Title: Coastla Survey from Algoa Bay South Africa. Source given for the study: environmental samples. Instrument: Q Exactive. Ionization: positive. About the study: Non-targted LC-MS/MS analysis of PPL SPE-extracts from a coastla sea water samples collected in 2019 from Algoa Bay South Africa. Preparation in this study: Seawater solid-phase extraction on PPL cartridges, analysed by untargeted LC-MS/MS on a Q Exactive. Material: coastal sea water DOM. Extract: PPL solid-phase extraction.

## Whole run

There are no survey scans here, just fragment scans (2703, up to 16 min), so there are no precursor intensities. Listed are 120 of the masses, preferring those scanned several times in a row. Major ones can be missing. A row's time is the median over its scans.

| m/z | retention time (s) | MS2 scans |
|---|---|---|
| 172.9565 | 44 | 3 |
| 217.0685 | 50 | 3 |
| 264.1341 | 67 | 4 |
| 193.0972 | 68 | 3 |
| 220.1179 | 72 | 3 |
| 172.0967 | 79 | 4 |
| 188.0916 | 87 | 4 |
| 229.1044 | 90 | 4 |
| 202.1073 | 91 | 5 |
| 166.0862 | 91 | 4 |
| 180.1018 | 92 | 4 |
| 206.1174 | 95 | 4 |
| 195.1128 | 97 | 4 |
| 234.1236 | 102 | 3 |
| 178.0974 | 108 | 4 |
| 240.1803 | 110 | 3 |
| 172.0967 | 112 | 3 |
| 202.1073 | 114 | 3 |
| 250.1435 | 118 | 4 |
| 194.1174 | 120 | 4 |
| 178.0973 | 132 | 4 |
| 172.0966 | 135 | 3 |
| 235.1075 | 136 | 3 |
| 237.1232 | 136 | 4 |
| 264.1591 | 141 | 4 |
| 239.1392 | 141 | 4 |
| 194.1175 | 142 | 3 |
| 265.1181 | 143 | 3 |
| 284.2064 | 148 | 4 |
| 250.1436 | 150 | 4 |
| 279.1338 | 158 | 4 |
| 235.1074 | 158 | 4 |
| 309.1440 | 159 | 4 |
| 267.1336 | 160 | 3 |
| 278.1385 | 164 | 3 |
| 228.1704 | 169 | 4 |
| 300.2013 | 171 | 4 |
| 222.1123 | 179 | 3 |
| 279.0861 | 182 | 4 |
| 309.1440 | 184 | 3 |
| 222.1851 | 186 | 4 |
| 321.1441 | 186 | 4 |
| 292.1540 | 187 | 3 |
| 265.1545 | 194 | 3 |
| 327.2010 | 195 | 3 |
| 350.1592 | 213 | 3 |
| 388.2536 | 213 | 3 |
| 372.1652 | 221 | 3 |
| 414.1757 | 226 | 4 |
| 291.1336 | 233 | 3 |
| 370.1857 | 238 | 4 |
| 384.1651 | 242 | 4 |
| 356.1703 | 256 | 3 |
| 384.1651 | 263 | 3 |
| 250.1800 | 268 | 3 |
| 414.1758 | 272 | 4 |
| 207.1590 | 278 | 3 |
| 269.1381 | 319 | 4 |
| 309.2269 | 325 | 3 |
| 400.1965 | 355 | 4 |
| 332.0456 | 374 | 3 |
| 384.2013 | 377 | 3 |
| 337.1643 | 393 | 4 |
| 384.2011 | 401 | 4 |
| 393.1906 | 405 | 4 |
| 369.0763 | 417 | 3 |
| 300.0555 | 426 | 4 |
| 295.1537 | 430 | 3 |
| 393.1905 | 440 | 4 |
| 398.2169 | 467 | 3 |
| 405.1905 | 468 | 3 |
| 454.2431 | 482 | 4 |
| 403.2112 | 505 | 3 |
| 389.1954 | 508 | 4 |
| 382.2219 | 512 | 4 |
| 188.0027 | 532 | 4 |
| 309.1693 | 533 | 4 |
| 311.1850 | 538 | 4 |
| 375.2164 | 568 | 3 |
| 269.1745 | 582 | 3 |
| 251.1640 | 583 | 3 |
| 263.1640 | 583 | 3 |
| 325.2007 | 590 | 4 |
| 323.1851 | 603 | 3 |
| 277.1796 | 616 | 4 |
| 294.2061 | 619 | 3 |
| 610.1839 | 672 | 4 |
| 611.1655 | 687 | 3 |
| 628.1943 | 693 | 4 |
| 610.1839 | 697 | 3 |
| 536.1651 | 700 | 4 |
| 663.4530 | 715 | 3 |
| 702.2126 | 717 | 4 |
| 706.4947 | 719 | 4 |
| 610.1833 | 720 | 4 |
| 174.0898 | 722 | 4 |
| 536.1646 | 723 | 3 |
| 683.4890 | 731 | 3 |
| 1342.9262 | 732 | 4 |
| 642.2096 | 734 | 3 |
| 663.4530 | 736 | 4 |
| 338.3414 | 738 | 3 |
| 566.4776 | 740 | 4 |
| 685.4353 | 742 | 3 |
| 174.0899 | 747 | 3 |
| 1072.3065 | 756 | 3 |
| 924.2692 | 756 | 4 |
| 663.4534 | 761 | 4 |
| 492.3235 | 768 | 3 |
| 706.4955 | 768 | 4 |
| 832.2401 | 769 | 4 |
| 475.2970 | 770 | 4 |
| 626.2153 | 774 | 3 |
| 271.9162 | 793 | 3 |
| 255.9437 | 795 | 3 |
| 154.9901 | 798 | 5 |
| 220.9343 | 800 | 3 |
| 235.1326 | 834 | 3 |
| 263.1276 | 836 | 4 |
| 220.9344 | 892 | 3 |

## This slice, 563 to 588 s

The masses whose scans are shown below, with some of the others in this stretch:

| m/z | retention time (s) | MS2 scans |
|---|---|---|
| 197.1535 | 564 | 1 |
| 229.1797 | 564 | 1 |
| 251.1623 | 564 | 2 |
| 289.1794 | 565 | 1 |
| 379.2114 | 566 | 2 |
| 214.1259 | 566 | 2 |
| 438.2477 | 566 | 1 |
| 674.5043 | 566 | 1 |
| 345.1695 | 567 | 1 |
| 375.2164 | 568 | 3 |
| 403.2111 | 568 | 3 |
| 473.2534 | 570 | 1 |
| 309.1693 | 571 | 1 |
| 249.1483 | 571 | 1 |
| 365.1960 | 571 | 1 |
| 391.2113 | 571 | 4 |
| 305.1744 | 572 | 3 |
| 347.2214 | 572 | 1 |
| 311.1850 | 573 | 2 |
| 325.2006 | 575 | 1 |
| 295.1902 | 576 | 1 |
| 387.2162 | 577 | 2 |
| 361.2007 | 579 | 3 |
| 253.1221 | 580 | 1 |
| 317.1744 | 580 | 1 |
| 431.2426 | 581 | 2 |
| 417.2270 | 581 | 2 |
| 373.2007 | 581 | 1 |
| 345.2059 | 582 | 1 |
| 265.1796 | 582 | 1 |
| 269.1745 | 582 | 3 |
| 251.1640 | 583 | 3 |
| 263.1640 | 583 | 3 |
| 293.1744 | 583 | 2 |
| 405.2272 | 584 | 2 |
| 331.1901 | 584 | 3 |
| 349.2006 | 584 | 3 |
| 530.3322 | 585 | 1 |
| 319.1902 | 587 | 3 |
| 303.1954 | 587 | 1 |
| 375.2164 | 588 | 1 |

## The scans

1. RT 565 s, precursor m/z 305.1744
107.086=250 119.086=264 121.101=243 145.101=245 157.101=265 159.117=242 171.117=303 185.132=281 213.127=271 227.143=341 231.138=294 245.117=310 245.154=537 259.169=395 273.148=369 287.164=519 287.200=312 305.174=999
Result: Ion formula C18H25O4+; adduct and structure open.
Peaks:
- 107.086 C8H11+
- 119.086 C9H11+
- 157.101 C12H13+
- 171.117 C13H15+
- 185.132 C14H17+
- 213.127 C15H17O+ (C3H8O3 lost)
- 227.143 C16H19O+ (C2H6O3 lost)
- 231.138 C15H19O2+ (C3H6O2 lost)
- 245.117 C15H17O3+ (C3H8O lost)
- 245.154 C16H21O2+ (C2H4O2 lost)
- 259.169 C17H23O2+ (CH2O2 lost)
- 273.148 C17H21O3+ (CH4O lost)
- 287.164 C18H23O3+ (H2O lost)
- 305.174 precursor

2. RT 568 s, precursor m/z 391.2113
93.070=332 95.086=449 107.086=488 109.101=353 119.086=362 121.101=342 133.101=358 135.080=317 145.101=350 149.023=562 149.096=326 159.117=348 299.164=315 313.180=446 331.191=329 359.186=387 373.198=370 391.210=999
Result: Ion formula C22H31O6+; adduct and structure open.
Peaks:
- 93.070 C7H9+
- 95.086 C7H11+
- 107.086 C8H11+
- 109.101 C8H13+
- 119.086 C9H11+
- 149.023 C8H5O3+
- 299.164 C19H23O3+ (C3H8O3 lost)
- 313.180 C20H25O3+ (C2H6O3 lost)
- 331.191 C20H27O4+ (C2H4O2 lost)
- 359.186 C21H27O5+ (CH4O lost)
- 391.210 precursor

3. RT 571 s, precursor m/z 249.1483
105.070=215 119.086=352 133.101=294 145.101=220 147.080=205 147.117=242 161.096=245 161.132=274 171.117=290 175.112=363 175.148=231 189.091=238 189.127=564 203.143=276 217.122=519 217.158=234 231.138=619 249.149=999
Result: Ion formula C15H21O3+; adduct and structure open.
Peaks:
- 105.070 C8H9+
- 119.086 C9H11+
- 147.080 C10H11O+
- 147.117 C11H15+
- 161.132 C12H17+ (C3H4O3 lost)
- 171.117 C13H15+ (C2H6O3 lost)
- 175.112 C12H15O+ (C3H6O2 lost)
- 175.148 C13H19+ (C2H2O3 lost)
- 189.091 C12H13O2+ (C3H8O lost)
- 189.127 C13H17O+ (C2H4O2 lost)
- 203.143 C14H19O+ (CH2O2 lost)
- 217.122 C14H17O2+ (CH4O lost)
- 231.138 C15H19O2+ (H2O lost)
- 249.149 precursor

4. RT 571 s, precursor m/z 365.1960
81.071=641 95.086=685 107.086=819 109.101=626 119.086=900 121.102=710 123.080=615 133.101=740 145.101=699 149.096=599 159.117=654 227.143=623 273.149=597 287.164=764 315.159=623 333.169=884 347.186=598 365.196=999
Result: C20H29O6+; most likely C20H28O6 as [M+H]+. No structure assigned.
Peaks:
- 81.071 C6H9+
- 95.086 C7H11+
- 107.086 C8H11+
- 109.101 C8H13+
- 119.086 C9H11+
- 227.143 C16H19O+
- 273.149 C17H21O3+ (C3H8O3 lost)
- 287.164 C18H23O3+ (C2H6O3 lost)
- 315.159 C19H23O4+
- 333.169 C19H25O5+ (CH4O lost)
- 347.186 C20H27O5+ (H2O lost)
- 365.196 precursor
Ranked candidates for C20H28O6 [M+H]+:
- Penioxalicin, C=C1CC2OC(=O)C(C)C2C(C)(CC(=O)O)C1CCC(C)=C(C)C(=O)O, p=6%
- COC(=O)C1(C)CCCC2(C)C(CCC3=CC(=O)OC3)OC(=O)CCC12, p=6%
- COC1CC2(CCC3(CCC4OC(=O)C5(C)CCCC3(C)C45)O2)C(=O)O1, p=4%
- not listed, p=84%

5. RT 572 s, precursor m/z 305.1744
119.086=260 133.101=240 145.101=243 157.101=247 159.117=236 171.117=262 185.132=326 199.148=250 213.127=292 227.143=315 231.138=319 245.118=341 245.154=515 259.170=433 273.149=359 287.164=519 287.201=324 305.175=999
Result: Ion formula C18H25O4+; adduct and structure open.
Peaks:
- 119.086 C9H11+
- 157.101 C12H13+
- 171.117 C13H15+
- 185.132 C14H17+
- 199.148 C15H19+
- 213.127 C15H17O+ (C3H8O3 lost)
- 227.143 C16H19O+ (C2H6O3 lost)
- 231.138 C15H19O2+ (C3H6O2 lost)
- 245.118 C15H17O3+ (C3H8O lost)
- 245.154 C16H21O2+ (C2H4O2 lost)
- 259.170 C17H23O2+ (CH2O2 lost)
- 273.149 C17H21O3+ (CH4O lost)
- 287.164 C18H23O3+ (H2O lost)
- 305.175 precursor

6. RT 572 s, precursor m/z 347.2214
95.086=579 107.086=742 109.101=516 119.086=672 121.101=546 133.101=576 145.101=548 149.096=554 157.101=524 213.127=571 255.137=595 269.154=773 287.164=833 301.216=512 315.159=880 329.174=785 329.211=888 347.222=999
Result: Ion formula C21H31O4+; adduct and structure open.
Peaks:
- 95.086 C7H11+
- 107.086 C8H11+
- 109.101 C8H13+
- 119.086 C9H11+
- 157.101 C12H13+
- 213.127 C15H17O+
- 269.154 C18H21O2+
- 287.164 C18H23O3+ (C3H8O lost)
- 301.216 C20H29O2+ (CH2O2 lost)
- 329.211 C21H29O3+ (H2O lost)
- 347.222 precursor

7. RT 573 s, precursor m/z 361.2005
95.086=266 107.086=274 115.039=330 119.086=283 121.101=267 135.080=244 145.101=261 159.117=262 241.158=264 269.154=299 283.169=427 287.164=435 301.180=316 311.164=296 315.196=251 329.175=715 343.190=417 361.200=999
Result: Ion formula C21H29O5+; adduct and structure open.
Peaks:
- 95.086 C7H11+
- 107.086 C8H11+
- 115.039 C5H7O3+
- 119.086 C9H11+
- 241.158 C17H21O+
- 269.154 C18H21O2+ (C3H8O3 lost)
- 283.169 C19H23O2+ (C2H6O3 lost)
- 287.164 C18H23O3+ (C3H6O2 lost)
- 301.180 C19H25O3+ (C2H4O2 lost)
- 311.164 C20H23O3+
- 315.196 C20H27O3+ (CH2O2 lost)
- 329.175 C20H25O4+ (CH4O lost)
- 343.190 C21H27O4+ (H2O lost)
- 361.200 precursor

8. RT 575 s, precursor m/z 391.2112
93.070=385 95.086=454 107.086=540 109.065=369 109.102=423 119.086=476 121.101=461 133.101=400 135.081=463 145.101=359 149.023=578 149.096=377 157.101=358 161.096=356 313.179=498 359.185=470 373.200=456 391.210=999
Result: Ion formula C22H31O6+; adduct and structure open.
Peaks:
- 93.070 C7H9+
- 95.086 C7H11+
- 107.086 C8H11+
- 109.065 C7H9O+
- 109.102 C8H13+
- 119.086 C9H11+
- 149.023 C8H5O3+
- 157.101 C12H13+
- 313.179 C20H25O3+ (C2H6O3 lost)
- 359.185 C21H27O5+ (CH4O lost)
- 391.210 precursor

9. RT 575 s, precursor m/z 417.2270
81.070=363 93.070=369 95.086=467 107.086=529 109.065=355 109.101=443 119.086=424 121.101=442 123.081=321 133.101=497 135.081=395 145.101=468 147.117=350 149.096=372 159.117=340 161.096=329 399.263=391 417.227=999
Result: Ion formula C24H33O6+; adduct and structure open.
Peaks:
- 81.070 C6H9+
- 93.070 C7H9+
- 95.086 C7H11+
- 107.086 C8H11+
- 109.065 C7H9O+
- 109.101 C8H13+
- 119.086 C9H11+
- 147.117 C11H15+
- 417.227 precursor

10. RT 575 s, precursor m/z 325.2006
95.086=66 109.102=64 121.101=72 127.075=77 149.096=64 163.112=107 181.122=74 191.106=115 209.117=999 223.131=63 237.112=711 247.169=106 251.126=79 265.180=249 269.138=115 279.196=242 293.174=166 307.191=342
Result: Ion formula C18H29O5+; adduct and structure open.
Peaks:
- 95.086 C7H11+
- 109.102 C8H13+
- 127.075 C7H11O2+
- 163.112 C11H15O+
- 181.122 C11H17O2+
- 191.106 C12H15O2+
- 209.117 C12H17O3+
- 237.112 C13H17O4+ (C5H12O lost)
- 247.169 C16H23O2+ (C2H6O3 lost)
- 265.180 C16H25O3+ (C2H4O2 lost)
- 269.138 C14H21O5+ (C4H8 lost)
- 279.196 C17H27O3+ (CH2O2 lost)
- 293.174 C17H25O4+ (CH4O lost)
- 307.191 C18H27O4+ (H2O lost)

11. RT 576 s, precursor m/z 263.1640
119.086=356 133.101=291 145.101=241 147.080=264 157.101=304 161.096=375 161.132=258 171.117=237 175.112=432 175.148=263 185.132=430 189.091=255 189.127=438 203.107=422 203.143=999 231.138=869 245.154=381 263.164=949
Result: Ion formula C16H23O3+; adduct and structure open.
Peaks:
- 119.086 C9H11+
- 147.080 C10H11O+
- 157.101 C12H13+
- 161.132 C12H17+
- 171.117 C13H15+ (C3H8O3 lost)
- 175.112 C12H15O+ (C4H8O2 lost)
- 175.148 C13H19+ (C3H4O3 lost)
- 185.132 C14H17+ (C2H6O3 lost)
- 189.091 C12H13O2+ (C4H10O lost)
- 189.127 C13H17O+ (C3H6O2 lost)
- 203.107 C13H15O2+ (C3H8O lost)
- 203.143 C14H19O+ (C2H4O2 lost)
- 231.138 C15H19O2+ (CH4O lost)
- 245.154 C16H21O2+ (H2O lost)
- 263.164 precursor

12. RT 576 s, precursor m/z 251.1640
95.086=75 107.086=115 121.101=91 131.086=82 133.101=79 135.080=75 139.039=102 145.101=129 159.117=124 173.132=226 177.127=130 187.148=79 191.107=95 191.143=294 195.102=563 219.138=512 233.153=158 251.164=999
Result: C15H23O3+; most likely C15H22O3 as [M+H]+. No structure assigned.
Peaks:
- 95.086 C7H11+
- 107.086 C8H11+
- 131.086 C10H11+
- 139.039 C7H7O3+
- 173.132 C13H17+ (C2H6O3 lost)
- 177.127 C12H17O+ (C3H6O2 lost)
- 187.148 C14H19+ (CH2O2 + H2O lost)
- 191.107 C12H15O2+ (C3H8O lost)
- 191.143 C13H19O+ (C2H4O2 lost)
- 195.102 C11H15O3+ (C4H8 lost)
- 219.138 C14H19O2+ (CH4O lost)
- 233.153 C15H21O2+ (H2O lost)
- 251.164 precursor

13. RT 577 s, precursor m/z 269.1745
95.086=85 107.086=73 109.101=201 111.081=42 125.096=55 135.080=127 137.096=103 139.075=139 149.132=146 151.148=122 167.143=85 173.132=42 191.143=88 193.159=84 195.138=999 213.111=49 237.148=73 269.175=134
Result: C15H25O4+; most likely C15H24O4 as [M+H]+. No structure assigned.
Peaks:
- 95.086 C7H11+
- 107.086 C8H11+
- 109.101 C8H13+
- 111.081 C7H11O+
- 125.096 C8H13O+
- 137.096 C9H13O+
- 139.075 C8H11O2+
- 149.132 C11H17+
- 151.148 C11H19+
- 167.143 C11H19O+
- 173.132 C13H17+
- 191.143 C13H19O+ (C2H6O3 lost)
- 193.159 C13H21O+ (C2H4O3 lost)
- 195.138 C12H19O2+ (C3H6O2 lost)
- 237.148 C14H21O3+ (CH4O lost)
- 269.175 precursor

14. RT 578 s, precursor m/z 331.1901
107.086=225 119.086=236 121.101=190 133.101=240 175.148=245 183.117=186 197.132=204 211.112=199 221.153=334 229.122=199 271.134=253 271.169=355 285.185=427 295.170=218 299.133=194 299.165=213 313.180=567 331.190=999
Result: Ion formula C20H27O4+; adduct and structure open.
Peaks:
- 107.086 C8H11+
- 119.086 C9H11+
- 175.148 C13H19+
- 183.117 C14H15+
- 197.132 C15H17+
- 211.112 C15H15O+
- 221.153 C14H21O2+
- 229.122 C15H17O2+
- 271.169 C18H23O2+ (C2H4O2 lost)
- 285.185 C19H25O2+ (CH2O2 lost)
- 295.170 C20H23O2+ (2 H2O lost)
- 299.165 C19H23O3+ (CH4O lost)
- 313.180 C20H25O3+ (H2O lost)
- 331.190 precursor

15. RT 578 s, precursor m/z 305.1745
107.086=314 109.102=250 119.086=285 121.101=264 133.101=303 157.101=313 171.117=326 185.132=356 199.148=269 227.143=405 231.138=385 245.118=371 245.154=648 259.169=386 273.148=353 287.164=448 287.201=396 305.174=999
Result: Ion formula C18H25O4+; adduct and structure open.
Peaks:
- 107.086 C8H11+
- 109.102 C8H13+
- 119.086 C9H11+
- 157.101 C12H13+
- 171.117 C13H15+
- 185.132 C14H17+
- 199.148 C15H19+
- 227.143 C16H19O+ (C2H6O3 lost)
- 231.138 C15H19O2+ (C3H6O2 lost)
- 245.118 C15H17O3+ (C3H8O lost)
- 245.154 C16H21O2+ (C2H4O2 lost)
- 259.169 C17H23O2+ (CH2O2 lost)
- 273.148 C17H21O3+ (CH4O lost)
- 287.164 C18H23O3+ (H2O lost)
- 305.174 precursor

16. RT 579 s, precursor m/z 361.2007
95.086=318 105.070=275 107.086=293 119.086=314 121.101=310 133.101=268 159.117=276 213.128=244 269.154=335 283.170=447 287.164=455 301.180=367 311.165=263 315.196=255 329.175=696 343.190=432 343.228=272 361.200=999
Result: Ion formula C21H29O5+; adduct and structure open.
Peaks:
- 95.086 C7H11+
- 105.070 C8H9+
- 107.086 C8H11+
- 119.086 C9H11+
- 213.128 C15H17O+
- 269.154 C18H21O2+ (C3H8O3 lost)
- 283.170 C19H23O2+ (C2H6O3 lost)
- 287.164 C18H23O3+ (C3H6O2 lost)
- 301.180 C19H25O3+ (C2H4O2 lost)
- 311.165 C20H23O3+
- 315.196 C20H27O3+ (CH2O2 lost)
- 329.175 C20H25O4+ (CH4O lost)
- 343.190 C21H27O4+ (H2O lost)
- 361.200 precursor

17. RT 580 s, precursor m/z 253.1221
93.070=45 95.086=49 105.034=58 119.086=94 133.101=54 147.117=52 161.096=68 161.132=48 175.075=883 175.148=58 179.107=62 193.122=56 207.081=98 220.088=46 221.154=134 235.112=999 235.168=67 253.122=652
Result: Ion formula C17H17O2+; adduct and structure open.
Peaks:
- 93.070 C7H9+
- 95.086 C7H11+
- 105.034 C7H5O+
- 119.086 C9H11+
- 175.075 C11H11O2+ (C6H6 lost)
- 207.081 C15H11O+ (C2H6O lost)
- 235.112 C17H15O+ (H2O lost)
- 253.122 precursor

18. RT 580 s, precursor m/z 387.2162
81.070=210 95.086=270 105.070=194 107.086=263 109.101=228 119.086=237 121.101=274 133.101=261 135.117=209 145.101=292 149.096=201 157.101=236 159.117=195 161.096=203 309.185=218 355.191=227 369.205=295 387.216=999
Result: Ion formula C23H31O5+; adduct and structure open.
Peaks:
- 81.070 C6H9+
- 95.086 C7H11+
- 105.070 C8H9+
- 107.086 C8H11+
- 109.101 C8H13+
- 119.086 C9H11+
- 135.117 C10H15+
- 157.101 C12H13+
- 309.185 C21H25O2+ (C2H6O3 lost)
- 355.191 C22H27O4+ (CH4O lost)
- 369.205 C23H29O4+ (H2O lost)
- 387.216 precursor

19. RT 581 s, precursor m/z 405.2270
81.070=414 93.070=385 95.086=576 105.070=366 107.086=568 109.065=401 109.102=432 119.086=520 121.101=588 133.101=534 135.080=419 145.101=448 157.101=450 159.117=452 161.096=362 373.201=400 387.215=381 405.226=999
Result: C23H33O6+; most likely C23H32O6 as [M+H]+. No structure assigned.
Peaks:
- 81.070 C6H9+
- 93.070 C7H9+
- 95.086 C7H11+
- 105.070 C8H9+
- 107.086 C8H11+
- 109.065 C7H9O+
- 109.102 C8H13+
- 119.086 C9H11+
- 157.101 C12H13+
- 373.201 C22H29O5+ (CH4O lost)
- 405.226 precursor

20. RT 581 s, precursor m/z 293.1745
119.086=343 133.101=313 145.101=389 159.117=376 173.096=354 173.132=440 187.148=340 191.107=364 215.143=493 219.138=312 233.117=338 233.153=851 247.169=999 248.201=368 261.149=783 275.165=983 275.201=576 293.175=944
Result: Ion formula C17H25O4+; adduct and structure open.
Peaks:
- 119.086 C9H11+
- 173.132 C13H17+
- 187.148 C14H19+
- 191.107 C12H15O2+
- 215.143 C15H19O+ (C2H6O3 lost)
- 219.138 C14H19O2+ (C3H6O2 lost)
- 233.117 C14H17O3+ (C3H8O lost)
- 233.153 C15H21O2+ (C2H4O2 lost)
- 247.169 C16H23O2+ (CH2O2 lost)
- 261.149 C16H21O3+ (CH4O lost)
- 275.165 C17H23O3+ (H2O lost)
- 293.175 precursor

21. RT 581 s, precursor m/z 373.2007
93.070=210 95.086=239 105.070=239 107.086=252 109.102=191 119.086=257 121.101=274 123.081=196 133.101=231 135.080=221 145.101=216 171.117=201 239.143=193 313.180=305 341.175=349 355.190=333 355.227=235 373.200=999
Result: Ion formula C22H29O5+; adduct and structure open.
Peaks:
- 93.070 C7H9+
- 95.086 C7H11+
- 105.070 C8H9+
- 107.086 C8H11+
- 109.102 C8H13+
- 119.086 C9H11+
- 171.117 C13H15+
- 239.143 C17H19O+
- 313.180 C20H25O3+ (C2H4O2 lost)
- 341.175 C21H25O4+ (CH4O lost)
- 355.190 C22H27O4+ (H2O lost)
- 373.200 precursor

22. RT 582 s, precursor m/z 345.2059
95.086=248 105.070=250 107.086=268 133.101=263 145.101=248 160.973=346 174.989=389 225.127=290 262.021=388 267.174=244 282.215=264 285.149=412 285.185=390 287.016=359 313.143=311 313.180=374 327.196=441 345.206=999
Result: Ion formula C21H29O4+; adduct and structure open.
Peaks:
- 95.086 C7H11+
- 105.070 C8H9+
- 107.086 C8H11+
- 225.127 C16H17O+
- 267.174 C19H23O+ (C2H6O3 lost)
- 285.149 C18H21O3+ (C3H8O lost)
- 285.185 C19H25O2+ (C2H4O2 lost)
- 313.180 C20H25O3+ (CH4O lost)
- 327.196 C21H27O3+ (H2O lost)
- 345.206 precursor

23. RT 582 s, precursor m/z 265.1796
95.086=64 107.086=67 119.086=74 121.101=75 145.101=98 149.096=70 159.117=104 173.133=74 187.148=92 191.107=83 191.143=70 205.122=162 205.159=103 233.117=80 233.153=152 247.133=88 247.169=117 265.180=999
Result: Ion formula C16H25O3+; adduct and structure open.
Peaks:
- 95.086 C7H11+
- 107.086 C8H11+
- 119.086 C9H11+
- 173.133 C13H17+ (C3H8O3 lost)
- 187.148 C14H19+ (C2H6O3 lost)
- 191.107 C12H15O2+ (C4H10O lost)
- 191.143 C13H19O+ (C3H6O2 lost)
- 205.122 C13H17O2+ (C3H8O lost)
- 205.159 C14H21O+ (C2H4O2 lost)
- 233.153 C15H21O2+ (CH4O lost)
- 247.169 C16H23O2+ (H2O lost)
- 265.180 precursor

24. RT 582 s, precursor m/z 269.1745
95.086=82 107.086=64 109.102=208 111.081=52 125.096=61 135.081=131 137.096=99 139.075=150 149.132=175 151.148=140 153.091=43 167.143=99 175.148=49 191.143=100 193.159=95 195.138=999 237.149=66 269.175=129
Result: C15H25O4+; most likely C15H24O4 as [M+H]+. No structure assigned.
Peaks:
- 95.086 C7H11+
- 107.086 C8H11+
- 109.102 C8H13+
- 111.081 C7H11O+
- 125.096 C8H13O+
- 137.096 C9H13O+
- 139.075 C8H11O2+
- 149.132 C11H17+
- 151.148 C11H19+
- 153.091 C9H13O2+
- 167.143 C11H19O+
- 175.148 C13H19+ (C2H6O4 lost)
- 191.143 C13H19O+ (C2H6O3 lost)
- 193.159 C13H21O+ (C2H4O3 lost)
- 195.138 C12H19O2+ (C3H6O2 lost)
- 237.149 C14H21O3+ (CH4O lost)
- 269.175 precursor

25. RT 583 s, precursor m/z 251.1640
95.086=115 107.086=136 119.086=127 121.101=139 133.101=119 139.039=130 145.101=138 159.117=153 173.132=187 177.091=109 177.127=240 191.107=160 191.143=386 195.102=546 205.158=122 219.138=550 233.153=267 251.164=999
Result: Comes out with scan 13, and the two masses fit one molecule, C15H24O4, as [M+H]+ there and [M+H-H2O]+ here. That would make the ion C15H23O3+.
Peaks:
- 95.086 C7H11+
- 107.086 C8H11+
- 119.086 C9H11+
- 139.039 C7H7O3+
- 173.132 C13H17+ (C2H6O3 lost)
- 177.091 C11H13O2+ (C4H10O lost)
- 177.127 C12H17O+ (C3H6O2 lost)
- 191.107 C12H15O2+ (C3H8O lost)
- 191.143 C13H19O+ (C2H4O2 lost)
- 195.102 C11H15O3+ (C4H8 lost)
- 205.158 C14H21O+ (CH2O2 lost)
- 219.138 C14H19O2+ (CH4O lost)
- 233.153 C15H21O2+ (H2O lost)
- 251.164 precursor

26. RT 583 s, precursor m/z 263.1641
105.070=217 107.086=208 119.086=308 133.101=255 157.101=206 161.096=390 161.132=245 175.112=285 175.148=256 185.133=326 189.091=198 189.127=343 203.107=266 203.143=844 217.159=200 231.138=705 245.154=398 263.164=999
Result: Ion formula C16H23O3+; adduct and structure open.
Peaks:
- 105.070 C8H9+
- 107.086 C8H11+
- 119.086 C9H11+
- 157.101 C12H13+
- 161.132 C12H17+
- 175.112 C12H15O+ (C4H8O2 lost)
- 175.148 C13H19+ (C3H4O3 lost)
- 185.133 C14H17+ (C2H6O3 lost)
- 189.091 C12H13O2+ (C4H10O lost)
- 189.127 C13H17O+ (C3H6O2 lost)
- 203.107 C13H15O2+ (C3H8O lost)
- 203.143 C14H19O+ (C2H4O2 lost)
- 217.159 C15H21O+ (CH2O2 lost)
- 231.138 C15H19O2+ (CH4O lost)
- 245.154 C16H21O2+ (H2O lost)
- 263.164 precursor

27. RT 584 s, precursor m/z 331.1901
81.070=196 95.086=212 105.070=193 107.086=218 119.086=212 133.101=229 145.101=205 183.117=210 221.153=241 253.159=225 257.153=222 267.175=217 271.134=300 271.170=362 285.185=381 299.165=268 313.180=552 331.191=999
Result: Ion formula C20H27O4+; adduct and structure open.
Peaks:
- 81.070 C6H9+
- 95.086 C7H11+
- 105.070 C8H9+
- 107.086 C8H11+
- 119.086 C9H11+
- 183.117 C14H15+
- 221.153 C14H21O2+
- 253.159 C18H21O+ (C2H6O3 lost)
- 257.153 C17H21O2+ (C3H6O2 lost)
- 267.175 C19H23O+ (CH2O2 + H2O lost)
- 271.134 C17H19O3+ (C3H8O lost)
- 271.170 C18H23O2+ (C2H4O2 lost)
- 285.185 C19H25O2+ (CH2O2 lost)
- 299.165 C19H23O3+ (CH4O lost)
- 313.180 C20H25O3+ (H2O lost)
- 331.191 precursor

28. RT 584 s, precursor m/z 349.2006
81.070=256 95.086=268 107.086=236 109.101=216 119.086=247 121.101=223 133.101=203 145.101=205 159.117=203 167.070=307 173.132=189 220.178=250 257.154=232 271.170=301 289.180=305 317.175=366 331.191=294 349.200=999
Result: Ion formula C20H29O5+; adduct and structure open.
Peaks:
- 81.070 C6H9+
- 95.086 C7H11+
- 107.086 C8H11+
- 109.101 C8H13+
- 119.086 C9H11+
- 167.070 C9H11O3+
- 173.132 C13H17+
- 257.154 C17H21O2+ (C3H8O3 lost)
- 271.170 C18H23O2+ (C2H6O3 lost)
- 289.180 C18H25O3+ (C2H4O2 lost)
- 317.175 C19H25O4+ (CH4O lost)
- 331.191 C20H27O4+ (H2O lost)
- 349.200 precursor

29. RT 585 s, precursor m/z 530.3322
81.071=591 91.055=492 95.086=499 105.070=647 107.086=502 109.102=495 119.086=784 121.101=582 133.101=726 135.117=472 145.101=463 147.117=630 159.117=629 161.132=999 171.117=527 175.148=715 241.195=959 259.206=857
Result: C27H48NO9+; most likely C27H44O9 as [M+NH4]+. No structure assigned.
Peaks:
- 81.071 C6H9+
- 91.055 C7H7+
- 95.086 C7H11+
- 105.070 C8H9+
- 107.086 C8H11+
- 109.102 C8H13+
- 119.086 C9H11+
- 135.117 C10H15+
- 147.117 C11H15+
- 161.132 C12H17+
- 171.117 C13H15+
- 175.148 C13H19+
- 241.195 C18H25+
- 259.206 C18H27O+

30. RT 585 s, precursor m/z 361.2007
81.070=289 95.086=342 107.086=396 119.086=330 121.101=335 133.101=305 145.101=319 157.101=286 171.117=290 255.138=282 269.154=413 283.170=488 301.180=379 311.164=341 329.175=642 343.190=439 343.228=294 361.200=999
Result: Ion formula C21H29O5+; adduct and structure open.
Peaks:
- 81.070 C6H9+
- 95.086 C7H11+
- 107.086 C8H11+
- 119.086 C9H11+
- 157.101 C12H13+
- 171.117 C13H15+
- 255.138 C17H19O2+
- 269.154 C18H21O2+ (C3H8O3 lost)
- 283.170 C19H23O2+ (C2H6O3 lost)
- 301.180 C19H25O3+ (C2H4O2 lost)
- 311.164 C20H23O3+
- 329.175 C20H25O4+ (CH4O lost)
- 343.190 C21H27O4+ (H2O lost)
- 361.200 precursor

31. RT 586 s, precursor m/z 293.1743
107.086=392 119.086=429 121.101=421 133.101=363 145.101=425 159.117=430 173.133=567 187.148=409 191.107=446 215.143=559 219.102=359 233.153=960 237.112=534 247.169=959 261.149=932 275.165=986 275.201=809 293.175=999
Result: Ion formula C17H25O4+; adduct and structure open.
Peaks:
- 107.086 C8H11+
- 119.086 C9H11+
- 173.133 C13H17+
- 187.148 C14H19+
- 191.107 C12H15O2+
- 215.143 C15H19O+ (C2H6O3 lost)
- 219.102 C13H15O3+ (C4H10O lost)
- 233.153 C15H21O2+ (C2H4O2 lost)
- 237.112 C13H17O4+ (C4H8 lost)
- 247.169 C16H23O2+ (CH2O2 lost)
- 261.149 C16H21O3+ (CH4O lost)
- 275.165 C17H23O3+ (H2O lost)
- 293.175 precursor

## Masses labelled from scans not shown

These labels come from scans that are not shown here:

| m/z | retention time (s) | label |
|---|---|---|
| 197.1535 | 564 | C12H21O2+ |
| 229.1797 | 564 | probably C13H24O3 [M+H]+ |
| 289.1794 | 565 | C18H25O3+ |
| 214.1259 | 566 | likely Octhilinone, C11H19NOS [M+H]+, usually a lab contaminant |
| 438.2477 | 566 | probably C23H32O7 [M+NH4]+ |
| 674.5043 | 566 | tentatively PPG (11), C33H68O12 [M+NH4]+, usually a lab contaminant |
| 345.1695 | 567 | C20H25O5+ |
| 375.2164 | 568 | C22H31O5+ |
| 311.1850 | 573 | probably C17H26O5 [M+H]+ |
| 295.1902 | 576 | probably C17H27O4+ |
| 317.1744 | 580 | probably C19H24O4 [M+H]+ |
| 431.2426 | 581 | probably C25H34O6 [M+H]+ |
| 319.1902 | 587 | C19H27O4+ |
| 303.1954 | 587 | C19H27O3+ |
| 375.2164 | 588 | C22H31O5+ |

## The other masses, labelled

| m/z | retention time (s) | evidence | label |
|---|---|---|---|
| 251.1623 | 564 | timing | probably [M+Na]+ of the molecule that gives 229.1797 (C13H24O3) |
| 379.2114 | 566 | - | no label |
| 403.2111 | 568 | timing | probably [M+H-H2O]+ of the molecule that gives 438.2477 (C23H32O7) |
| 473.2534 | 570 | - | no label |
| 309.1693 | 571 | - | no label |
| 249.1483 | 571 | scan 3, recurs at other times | C15H21O3+ (perhaps background, or a peak's tail) |
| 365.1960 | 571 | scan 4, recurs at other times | probably C20H28O6 [M+H]+ (perhaps background, or a peak's tail) |
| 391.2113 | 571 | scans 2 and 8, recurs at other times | C22H31O6+ (perhaps background, or a peak's tail) |
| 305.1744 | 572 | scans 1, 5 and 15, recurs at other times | C18H25O4+ (perhaps background, or a peak's tail) |
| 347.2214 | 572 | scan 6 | C21H31O4+ |
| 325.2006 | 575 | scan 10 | C18H29O5+ |
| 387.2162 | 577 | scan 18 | C23H31O5+ |
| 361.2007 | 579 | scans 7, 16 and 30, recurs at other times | C21H29O5+ (perhaps background, or a peak's tail) |
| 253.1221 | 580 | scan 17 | C17H17O2+ |
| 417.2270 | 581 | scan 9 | C24H33O6+ |
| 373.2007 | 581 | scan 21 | C22H29O5+ |
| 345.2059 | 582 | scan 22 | C21H29O4+ |
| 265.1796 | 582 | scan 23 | C16H25O3+ |
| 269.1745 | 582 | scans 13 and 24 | probably C15H24O4 [M+H]+ |
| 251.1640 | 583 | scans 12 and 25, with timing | probably [M+H-H2O]+ of the molecule that gives 269.1745 (C15H24O4) |
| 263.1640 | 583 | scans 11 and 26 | C16H23O3+ |
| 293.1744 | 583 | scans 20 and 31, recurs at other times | C17H25O4+ (perhaps background, or a peak's tail) |
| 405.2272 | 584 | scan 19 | probably C23H32O6 [M+H]+ |
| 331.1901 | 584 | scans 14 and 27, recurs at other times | C20H27O4+ (perhaps background, or a peak's tail) |
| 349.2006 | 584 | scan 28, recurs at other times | C20H29O5+ (perhaps background, or a peak's tail) |
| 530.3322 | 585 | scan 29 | probably C27H44O9 [M+NH4]+ |

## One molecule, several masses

- At 564 s, 2 masses probably come from one molecule, C13H24O3: 229.1797 [M+H]+ and 251.1623 [M+Na]+.
- At 566 s, 2 masses probably come from one molecule, C23H32O7: 438.2477 [M+NH4]+ and 403.2111 [M+H-H2O]+.
- At 582 s, 2 masses probably come from one molecule, C15H24O4: 269.1745 [M+H]+ and 251.1640 [M+H-H2O]+.